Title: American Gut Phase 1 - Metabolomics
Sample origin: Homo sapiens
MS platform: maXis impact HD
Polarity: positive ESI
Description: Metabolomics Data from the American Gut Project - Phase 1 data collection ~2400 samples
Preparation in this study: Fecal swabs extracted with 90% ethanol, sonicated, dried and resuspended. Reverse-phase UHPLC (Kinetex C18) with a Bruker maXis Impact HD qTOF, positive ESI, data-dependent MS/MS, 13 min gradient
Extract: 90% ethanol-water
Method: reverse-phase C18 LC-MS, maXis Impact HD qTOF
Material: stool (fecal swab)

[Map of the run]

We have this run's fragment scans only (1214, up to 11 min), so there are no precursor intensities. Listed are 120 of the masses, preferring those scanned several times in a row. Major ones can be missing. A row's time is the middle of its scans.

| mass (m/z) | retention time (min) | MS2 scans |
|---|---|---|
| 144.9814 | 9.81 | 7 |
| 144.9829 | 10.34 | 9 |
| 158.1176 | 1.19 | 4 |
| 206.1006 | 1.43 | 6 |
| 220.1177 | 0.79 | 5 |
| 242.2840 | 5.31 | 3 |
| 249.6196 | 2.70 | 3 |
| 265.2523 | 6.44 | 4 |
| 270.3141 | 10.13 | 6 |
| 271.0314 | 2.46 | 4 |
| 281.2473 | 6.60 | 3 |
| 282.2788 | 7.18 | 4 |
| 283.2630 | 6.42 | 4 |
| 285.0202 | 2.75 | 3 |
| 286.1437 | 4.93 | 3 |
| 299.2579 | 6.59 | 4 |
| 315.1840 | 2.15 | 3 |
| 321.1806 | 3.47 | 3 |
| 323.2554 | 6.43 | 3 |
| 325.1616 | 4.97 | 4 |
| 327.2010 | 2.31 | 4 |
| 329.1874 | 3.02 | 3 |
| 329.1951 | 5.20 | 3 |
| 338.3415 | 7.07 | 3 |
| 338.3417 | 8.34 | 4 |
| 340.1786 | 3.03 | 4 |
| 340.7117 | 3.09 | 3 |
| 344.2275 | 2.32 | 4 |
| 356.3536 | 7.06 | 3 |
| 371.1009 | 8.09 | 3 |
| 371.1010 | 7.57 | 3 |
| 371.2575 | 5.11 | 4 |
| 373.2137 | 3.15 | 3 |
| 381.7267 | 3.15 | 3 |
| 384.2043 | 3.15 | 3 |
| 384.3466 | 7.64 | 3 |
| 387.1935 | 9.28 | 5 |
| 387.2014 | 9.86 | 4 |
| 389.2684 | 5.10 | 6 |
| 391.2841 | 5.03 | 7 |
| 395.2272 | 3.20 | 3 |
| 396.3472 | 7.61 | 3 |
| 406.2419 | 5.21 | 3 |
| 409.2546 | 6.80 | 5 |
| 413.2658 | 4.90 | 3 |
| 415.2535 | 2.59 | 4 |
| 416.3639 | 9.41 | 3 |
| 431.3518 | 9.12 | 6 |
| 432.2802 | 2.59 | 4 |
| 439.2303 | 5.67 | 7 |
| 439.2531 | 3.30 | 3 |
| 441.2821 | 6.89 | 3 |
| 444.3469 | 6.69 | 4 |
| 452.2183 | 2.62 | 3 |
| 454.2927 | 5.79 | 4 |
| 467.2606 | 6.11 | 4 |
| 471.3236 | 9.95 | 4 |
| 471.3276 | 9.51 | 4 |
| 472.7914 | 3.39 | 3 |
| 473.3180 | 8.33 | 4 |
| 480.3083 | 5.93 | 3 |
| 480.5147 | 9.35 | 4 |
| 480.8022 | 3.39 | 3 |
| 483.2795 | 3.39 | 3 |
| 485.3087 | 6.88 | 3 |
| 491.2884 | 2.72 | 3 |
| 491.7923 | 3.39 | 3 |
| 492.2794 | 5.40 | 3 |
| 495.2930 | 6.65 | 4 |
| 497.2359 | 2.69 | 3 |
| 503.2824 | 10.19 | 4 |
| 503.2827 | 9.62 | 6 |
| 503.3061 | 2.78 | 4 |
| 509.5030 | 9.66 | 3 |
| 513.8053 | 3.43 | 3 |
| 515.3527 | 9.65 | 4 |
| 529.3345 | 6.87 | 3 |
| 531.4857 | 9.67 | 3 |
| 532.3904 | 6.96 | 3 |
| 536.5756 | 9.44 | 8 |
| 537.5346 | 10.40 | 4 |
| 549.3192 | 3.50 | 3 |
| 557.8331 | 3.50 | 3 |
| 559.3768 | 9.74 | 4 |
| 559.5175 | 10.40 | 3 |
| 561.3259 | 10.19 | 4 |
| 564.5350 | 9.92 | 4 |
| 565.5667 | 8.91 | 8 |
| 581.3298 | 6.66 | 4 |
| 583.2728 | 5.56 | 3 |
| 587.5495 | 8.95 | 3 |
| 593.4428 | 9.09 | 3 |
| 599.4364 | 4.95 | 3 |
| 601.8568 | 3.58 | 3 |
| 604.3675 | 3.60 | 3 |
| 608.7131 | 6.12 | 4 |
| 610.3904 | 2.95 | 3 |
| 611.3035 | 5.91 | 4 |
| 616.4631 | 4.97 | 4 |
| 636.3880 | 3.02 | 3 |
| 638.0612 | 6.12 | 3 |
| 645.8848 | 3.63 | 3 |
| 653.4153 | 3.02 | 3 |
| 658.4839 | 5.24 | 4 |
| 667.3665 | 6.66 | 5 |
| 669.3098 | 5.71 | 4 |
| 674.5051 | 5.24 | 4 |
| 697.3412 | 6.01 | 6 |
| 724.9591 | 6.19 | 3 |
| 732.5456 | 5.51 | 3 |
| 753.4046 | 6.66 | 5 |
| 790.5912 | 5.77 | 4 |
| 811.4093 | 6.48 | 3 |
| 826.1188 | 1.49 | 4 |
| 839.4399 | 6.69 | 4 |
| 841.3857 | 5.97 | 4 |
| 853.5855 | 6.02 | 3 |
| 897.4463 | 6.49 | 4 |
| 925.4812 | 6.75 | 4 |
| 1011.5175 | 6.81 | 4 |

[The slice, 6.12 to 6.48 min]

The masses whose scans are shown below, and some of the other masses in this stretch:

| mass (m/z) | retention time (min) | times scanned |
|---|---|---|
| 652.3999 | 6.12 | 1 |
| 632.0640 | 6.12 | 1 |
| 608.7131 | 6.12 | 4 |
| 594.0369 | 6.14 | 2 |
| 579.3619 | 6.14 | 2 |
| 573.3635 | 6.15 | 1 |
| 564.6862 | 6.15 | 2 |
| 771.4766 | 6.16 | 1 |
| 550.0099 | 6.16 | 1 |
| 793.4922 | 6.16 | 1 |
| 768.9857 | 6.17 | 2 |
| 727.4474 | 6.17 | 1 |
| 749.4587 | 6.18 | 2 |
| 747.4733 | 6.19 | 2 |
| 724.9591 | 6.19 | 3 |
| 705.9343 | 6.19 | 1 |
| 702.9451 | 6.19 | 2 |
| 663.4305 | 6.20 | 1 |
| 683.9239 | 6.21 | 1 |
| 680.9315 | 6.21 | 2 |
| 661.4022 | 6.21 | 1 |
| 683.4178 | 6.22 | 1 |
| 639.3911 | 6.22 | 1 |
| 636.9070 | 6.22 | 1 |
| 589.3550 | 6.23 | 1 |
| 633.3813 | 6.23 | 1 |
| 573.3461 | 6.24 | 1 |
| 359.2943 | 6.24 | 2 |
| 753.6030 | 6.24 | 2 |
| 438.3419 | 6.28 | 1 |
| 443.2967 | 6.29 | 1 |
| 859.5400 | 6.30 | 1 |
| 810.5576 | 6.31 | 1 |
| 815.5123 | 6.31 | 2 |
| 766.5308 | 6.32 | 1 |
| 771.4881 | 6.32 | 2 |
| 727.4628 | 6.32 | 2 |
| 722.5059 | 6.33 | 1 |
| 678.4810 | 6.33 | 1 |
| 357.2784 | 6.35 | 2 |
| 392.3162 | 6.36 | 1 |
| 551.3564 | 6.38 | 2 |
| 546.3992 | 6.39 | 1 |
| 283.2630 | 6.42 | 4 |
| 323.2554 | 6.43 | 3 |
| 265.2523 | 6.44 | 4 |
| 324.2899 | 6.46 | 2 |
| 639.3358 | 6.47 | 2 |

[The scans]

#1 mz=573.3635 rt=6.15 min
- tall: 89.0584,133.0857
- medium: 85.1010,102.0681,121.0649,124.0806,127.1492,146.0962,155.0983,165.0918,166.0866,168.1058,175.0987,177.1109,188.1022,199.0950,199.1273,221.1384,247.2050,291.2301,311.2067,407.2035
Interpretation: C30H53O10+; most likely C30H52O10 as [M+H]+. No structure assigned. Confidence 0.82.
Fragment ions:
- m/z 85.1010 C6H13+
- m/z 89.0584 C4H9O2+
- m/z 121.0649 C8H9O+
- m/z 133.0857 C6H13O3+
- m/z 177.1109 C8H17O4+
- m/z 199.0950 C10H15O4+
- m/z 221.1384 C10H21O5+
- m/z 247.2050 C17H27O+
- m/z 291.2301 C19H31O2+
- m/z 311.2067 C14H31O7+

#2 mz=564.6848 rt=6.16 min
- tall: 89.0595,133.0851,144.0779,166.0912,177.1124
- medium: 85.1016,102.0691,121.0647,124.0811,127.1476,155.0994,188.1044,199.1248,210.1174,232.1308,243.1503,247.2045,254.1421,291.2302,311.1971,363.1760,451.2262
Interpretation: Low-mass fragments fit 127.1476 C9H19+, 121.0647 C8H9O+, 89.0595 C4H9O2+, 85.1016 C6H13+. Often a marker: 89.0595 (polyethylene glycol unit); isomers are possible. Formula: undetermined. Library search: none.

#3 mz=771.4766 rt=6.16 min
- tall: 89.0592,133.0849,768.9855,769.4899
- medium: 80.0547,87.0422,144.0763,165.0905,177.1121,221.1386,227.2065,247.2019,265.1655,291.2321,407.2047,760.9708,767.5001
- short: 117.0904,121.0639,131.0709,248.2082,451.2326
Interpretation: Low-mass fragments fit 89.0592 C4H9O2+. Often a marker: 89.0592 (polyethylene glycol unit); isomers are possible. Formula: undetermined. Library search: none.

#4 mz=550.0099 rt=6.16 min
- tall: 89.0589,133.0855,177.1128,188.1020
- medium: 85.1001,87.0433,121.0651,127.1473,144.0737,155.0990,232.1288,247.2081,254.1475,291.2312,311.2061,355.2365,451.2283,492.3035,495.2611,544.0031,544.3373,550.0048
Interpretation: Low-mass fragments fit 133.0855 C6H13O3+, 127.1473 C9H19+, 121.0651 C8H9O+, 89.0589 C4H9O2+, 87.0433 C4H7O2+, 85.1001 C6H13+. Often a marker: 133.0855 (polyethylene glycol unit), 89.0589 (polyethylene glycol unit); isomers are possible. Formula: undetermined. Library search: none.

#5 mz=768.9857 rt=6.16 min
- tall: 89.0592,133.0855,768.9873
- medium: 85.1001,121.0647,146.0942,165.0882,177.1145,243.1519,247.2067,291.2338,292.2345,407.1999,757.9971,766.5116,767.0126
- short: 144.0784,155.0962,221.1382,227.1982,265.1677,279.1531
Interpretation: Low-mass fragments fit 133.0855 C6H13O3+, 121.0647 C8H9O+, 89.0592 C4H9O2+, 85.1001 C6H13+. Often a marker: 133.0855 (polyethylene glycol unit), 89.0592 (polyethylene glycol unit); isomers are possible. Formula: undetermined. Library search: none.

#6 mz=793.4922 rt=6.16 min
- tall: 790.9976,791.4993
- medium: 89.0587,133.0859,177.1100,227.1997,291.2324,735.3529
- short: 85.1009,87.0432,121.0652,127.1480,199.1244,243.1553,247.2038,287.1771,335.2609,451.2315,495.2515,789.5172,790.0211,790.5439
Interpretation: Low-mass fragments fit 133.0859 C6H13O3+, 127.1480 C9H19+, 121.0652 C8H9O+, 89.0587 C4H9O2+, 87.0432 C4H7O2+, 85.1009 C6H13+. Often a marker: 133.0859 (polyethylene glycol unit), 89.0587 (polyethylene glycol unit); isomers are possible. Formula: undetermined. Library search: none.

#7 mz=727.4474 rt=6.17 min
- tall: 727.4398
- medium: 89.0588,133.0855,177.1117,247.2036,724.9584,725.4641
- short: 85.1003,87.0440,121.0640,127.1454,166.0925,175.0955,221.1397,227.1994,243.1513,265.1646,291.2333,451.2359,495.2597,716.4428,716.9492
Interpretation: Low-mass fragments fit 133.0855 C6H13O3+, 89.0588 C4H9O2+, 87.0440 C4H7O2+, 85.1003 C6H13+. Often a marker: 133.0855 (polyethylene glycol unit), 89.0588 (polyethylene glycol unit); isomers are possible. Formula: undetermined. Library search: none.

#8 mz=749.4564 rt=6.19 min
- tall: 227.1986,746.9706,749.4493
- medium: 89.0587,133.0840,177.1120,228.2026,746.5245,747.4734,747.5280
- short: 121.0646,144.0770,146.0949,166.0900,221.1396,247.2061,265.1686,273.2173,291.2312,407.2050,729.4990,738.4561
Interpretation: Low-mass fragments fit 146.0949 C10H12N+, 121.0646 C8H9O+, 89.0587 C4H9O2+. Often a marker: 89.0587 (polyethylene glycol unit); isomers are possible. Formula: undetermined. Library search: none.

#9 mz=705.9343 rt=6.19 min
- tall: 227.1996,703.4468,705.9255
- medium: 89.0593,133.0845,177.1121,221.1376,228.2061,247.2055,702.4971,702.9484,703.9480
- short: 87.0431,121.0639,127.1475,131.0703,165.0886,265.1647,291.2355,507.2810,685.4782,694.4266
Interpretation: Low-mass fragments fit 131.0703 C6H11O3+, 127.1475 C9H19+, 89.0593 C4H9O2+, 87.0431 C4H7O2+. Often a marker: 89.0593 (polyethylene glycol unit); isomers are possible. Formula: undetermined. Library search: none.

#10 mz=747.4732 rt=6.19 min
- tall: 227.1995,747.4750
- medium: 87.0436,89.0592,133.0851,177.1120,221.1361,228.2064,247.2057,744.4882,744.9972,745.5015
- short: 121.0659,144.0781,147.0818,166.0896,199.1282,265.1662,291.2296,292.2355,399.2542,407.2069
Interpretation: Low-mass fragments fit 89.0592 C4H9O2+, 87.0436 C4H7O2+. Often a marker: 89.0592 (polyethylene glycol unit); isomers are possible. Formula: undetermined. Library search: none.

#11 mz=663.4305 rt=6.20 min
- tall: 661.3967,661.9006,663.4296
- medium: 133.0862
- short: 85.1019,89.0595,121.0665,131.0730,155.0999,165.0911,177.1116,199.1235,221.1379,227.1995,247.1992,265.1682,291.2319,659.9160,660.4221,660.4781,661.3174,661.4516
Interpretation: Ion formula probably C32H64NaO12+.

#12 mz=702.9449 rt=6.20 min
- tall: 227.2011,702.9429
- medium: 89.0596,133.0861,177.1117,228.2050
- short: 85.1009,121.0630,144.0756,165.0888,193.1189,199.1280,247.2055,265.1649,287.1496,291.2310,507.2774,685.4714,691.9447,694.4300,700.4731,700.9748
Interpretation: Low-mass fragments fit 133.0861 C6H13O3+, 89.0596 C4H9O2+, 85.1009 C6H13+. Often a marker: 133.0861 (polyethylene glycol unit), 89.0596 (polyethylene glycol unit); isomers are possible. Formula: undetermined. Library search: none.

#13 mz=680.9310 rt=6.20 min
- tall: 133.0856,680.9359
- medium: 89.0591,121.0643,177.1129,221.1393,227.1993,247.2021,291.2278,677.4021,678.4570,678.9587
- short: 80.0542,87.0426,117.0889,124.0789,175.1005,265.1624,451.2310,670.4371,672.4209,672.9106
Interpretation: Low-mass fragments fit 133.0856 C6H13O3+, 89.0591 C4H9O2+. Often a marker: 133.0856 (polyethylene glycol unit), 89.0591 (polyethylene glycol unit); isomers are possible. Formula: undetermined. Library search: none.

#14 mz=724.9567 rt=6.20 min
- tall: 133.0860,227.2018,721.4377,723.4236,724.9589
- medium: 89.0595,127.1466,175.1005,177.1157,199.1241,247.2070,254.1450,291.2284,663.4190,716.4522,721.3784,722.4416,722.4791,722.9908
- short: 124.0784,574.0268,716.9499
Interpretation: Low-mass fragments fit 133.0860 C6H13O3+, 127.1466 C9H19+, 89.0595 C4H9O2+. Often a marker: 133.0860 (polyethylene glycol unit), 89.0595 (polyethylene glycol unit); isomers are possible. Formula: undetermined. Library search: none.

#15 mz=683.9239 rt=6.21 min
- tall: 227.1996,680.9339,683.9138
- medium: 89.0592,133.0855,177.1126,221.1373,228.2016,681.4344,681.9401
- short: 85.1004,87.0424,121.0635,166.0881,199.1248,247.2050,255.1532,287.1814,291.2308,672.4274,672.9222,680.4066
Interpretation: Low-mass fragments fit 89.0592 C4H9O2+, 85.1004 C6H13+. Often a marker: 89.0592 (polyethylene glycol unit); isomers are possible. Formula: undetermined. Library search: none.

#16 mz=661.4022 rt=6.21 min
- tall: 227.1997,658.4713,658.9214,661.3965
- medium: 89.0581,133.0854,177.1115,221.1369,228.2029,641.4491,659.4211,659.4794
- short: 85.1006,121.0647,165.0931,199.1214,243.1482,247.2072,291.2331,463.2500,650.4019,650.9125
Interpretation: Ion formula probably C30H61O15+.

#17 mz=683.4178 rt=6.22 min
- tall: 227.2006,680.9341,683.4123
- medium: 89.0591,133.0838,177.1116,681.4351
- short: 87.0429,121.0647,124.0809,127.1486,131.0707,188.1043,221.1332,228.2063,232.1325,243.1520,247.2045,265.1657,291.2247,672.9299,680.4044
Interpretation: Low-mass fragments fit 121.0647 C8H9O+, 89.0591 C4H9O2+, 87.0429 C4H7O2+. Often a marker: 89.0591 (polyethylene glycol unit); isomers are possible. Formula: undetermined. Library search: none.

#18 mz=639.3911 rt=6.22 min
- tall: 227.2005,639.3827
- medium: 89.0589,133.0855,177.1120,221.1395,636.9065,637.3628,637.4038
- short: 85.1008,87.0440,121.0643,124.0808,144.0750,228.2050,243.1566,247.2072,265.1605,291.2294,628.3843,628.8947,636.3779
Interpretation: Low-mass fragments fit 133.0855 C6H13O3+, 89.0589 C4H9O2+, 85.1008 C6H13+. Often a marker: 133.0855 (polyethylene glycol unit), 89.0589 (polyethylene glycol unit); isomers are possible. Formula: undetermined. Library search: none.

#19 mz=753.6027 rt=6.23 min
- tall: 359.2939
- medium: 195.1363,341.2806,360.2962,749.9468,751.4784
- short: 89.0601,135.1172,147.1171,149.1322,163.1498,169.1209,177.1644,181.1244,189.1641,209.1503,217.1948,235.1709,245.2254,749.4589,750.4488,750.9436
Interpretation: Ion formula C48H81O6+; adduct and structure open. Confidence 0.98. Class: Steroids and steroid derivatives.
Fragment ions:
- m/z 147.1171 C11H15+
- m/z 149.1322 C11H17+
- m/z 169.1209 C10H17O2+
- m/z 195.1363 C12H19O2+
- m/z 217.1948 C16H25+
- m/z 245.2254 C18H29+
- m/z 341.2806 C24H37O+
- m/z 359.2939 C24H39O2+

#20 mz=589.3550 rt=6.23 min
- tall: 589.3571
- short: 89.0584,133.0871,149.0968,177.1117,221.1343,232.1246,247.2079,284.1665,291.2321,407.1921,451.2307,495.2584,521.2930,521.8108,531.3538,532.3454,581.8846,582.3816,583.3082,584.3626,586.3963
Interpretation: Ion formula C28H54NaO11+; adduct and structure open. This ion alone may not settle the call.

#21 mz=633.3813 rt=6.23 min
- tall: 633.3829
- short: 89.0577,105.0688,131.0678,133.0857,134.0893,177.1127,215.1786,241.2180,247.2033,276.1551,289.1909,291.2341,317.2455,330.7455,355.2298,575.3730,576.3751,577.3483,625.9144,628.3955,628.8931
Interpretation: Ion formula C30H58NaO12+; adduct and structure open. This ion alone may not settle the call.

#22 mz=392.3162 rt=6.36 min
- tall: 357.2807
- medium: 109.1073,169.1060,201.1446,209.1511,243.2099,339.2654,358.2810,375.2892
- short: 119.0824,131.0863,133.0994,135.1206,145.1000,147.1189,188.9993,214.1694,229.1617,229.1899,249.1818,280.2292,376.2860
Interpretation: Ion formula C24H42NO3+; adduct and structure open.

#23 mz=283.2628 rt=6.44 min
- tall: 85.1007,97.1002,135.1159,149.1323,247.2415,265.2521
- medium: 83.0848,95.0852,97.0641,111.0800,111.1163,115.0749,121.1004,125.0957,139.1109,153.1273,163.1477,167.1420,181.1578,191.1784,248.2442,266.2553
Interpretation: Ion formula C18H35O2+; adduct and structure open. Confidence 1.00.
Fragment ions:
- m/z 83.0848 C6H11+
- m/z 85.1007 C6H13+
- m/z 95.0852 C7H11+
- m/z 97.0641 C6H9O+
- m/z 97.1002 C7H13+
- m/z 111.0800 C7H11O+
- m/z 111.1163 C8H15+
- m/z 115.0749 C6H11O2+
- m/z 121.1004 C9H13+
- m/z 125.0957 C8H13O+
- m/z 135.1159 C10H15+
- m/z 139.1109 C9H15O+
- m/z 149.1323 C11H17+
- m/z 153.1273 C10H17O+
- m/z 167.1420 C11H19O+
- m/z 181.1578 C12H21O+
- m/z 247.2415 C18H31+
- m/z 265.2521 C18H33O+

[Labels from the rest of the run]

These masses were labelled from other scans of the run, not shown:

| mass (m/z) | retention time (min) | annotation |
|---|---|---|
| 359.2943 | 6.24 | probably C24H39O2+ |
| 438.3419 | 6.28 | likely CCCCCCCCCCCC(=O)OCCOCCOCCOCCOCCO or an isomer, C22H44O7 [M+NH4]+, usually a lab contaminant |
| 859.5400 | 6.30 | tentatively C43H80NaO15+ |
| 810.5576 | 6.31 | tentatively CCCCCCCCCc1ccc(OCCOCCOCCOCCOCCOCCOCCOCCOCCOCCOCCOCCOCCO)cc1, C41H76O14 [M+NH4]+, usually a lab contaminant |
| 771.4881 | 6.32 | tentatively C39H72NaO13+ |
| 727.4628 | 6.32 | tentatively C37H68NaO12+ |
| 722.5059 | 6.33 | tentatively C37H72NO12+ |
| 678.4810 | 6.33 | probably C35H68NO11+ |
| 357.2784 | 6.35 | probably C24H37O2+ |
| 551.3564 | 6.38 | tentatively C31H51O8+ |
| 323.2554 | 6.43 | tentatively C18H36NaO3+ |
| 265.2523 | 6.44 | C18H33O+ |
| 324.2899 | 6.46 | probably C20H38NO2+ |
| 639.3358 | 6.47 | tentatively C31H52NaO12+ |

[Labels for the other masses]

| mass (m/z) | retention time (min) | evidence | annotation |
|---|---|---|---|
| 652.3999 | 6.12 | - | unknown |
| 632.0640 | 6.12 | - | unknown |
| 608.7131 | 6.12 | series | likely an ethoxylated polymer, one of a series 44.026 Da apart in neutral mass |
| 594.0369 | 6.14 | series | likely an ethoxylated polymer, one of a series 44.026 Da apart in neutral mass |
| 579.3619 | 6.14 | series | likely an ethoxylated polymer, one of a series 44.026 Da apart in neutral mass |
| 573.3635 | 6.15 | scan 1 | probably C30H52O10 [M+H]+ |
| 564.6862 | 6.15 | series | likely an ethoxylated polymer, one of a series 44.026 Da apart in neutral mass |
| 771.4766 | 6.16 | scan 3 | unknown |
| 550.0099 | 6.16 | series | likely an ethoxylated polymer, one of a series 44.026 Da apart in neutral mass |
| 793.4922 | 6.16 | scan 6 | unknown |
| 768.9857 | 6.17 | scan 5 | unknown |
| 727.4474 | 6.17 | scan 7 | unknown |
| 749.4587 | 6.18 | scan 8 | unknown |
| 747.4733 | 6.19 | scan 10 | unknown |
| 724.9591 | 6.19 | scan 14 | unknown |
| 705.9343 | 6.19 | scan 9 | unknown |
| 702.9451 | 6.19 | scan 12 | unknown |
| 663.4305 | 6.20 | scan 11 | tentatively C32H64NaO12+ |
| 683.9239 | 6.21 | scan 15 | unknown |
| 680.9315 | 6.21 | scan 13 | unknown |
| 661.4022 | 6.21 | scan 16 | tentatively C30H61O15+ |
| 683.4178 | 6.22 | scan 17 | unknown |
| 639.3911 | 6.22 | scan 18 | unknown |
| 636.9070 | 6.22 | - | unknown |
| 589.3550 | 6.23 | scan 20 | probably C28H54NaO11+ |
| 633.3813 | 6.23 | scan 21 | probably C30H58NaO12+ |
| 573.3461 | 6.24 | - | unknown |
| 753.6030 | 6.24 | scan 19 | C48H81O6+ |
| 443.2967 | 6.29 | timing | probably [M+Na]+ of the molecule that gives 438.3419 (likely CCCCCCCCCCCC(=O)OCCOCCOCCOCCOCCO or an isomer), usually a lab contaminant |
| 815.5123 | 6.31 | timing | probably [M+Na]+ of the molecule that gives 810.5576 (C41H76O14), usually a lab contaminant |
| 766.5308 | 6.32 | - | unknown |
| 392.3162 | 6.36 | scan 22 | probably C24H42NO3+ |
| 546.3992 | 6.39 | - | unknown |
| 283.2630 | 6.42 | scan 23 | C18H35O2+ |

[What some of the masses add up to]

- At 6.28 min, 2 masses probably come from one molecule, likely CCCCCCCCCCCC(=O)OCCOCCOCCOCCOCCO or an isomer (C22H44O7), usually a lab contaminant: 438.3419 [M+NH4]+ and 443.2967 [M+Na]+.
- At 6.31 min, 2 masses probably come from one molecule, tentatively CCCCCCCCCc1ccc(OCCOCCOCCOCCOCCOCCOCCOCCOCCOCCOCCOCCOCCO)cc1 (C41H76O14), usually a lab contaminant: 810.5576 [M+NH4]+ and 815.5123 [M+Na]+.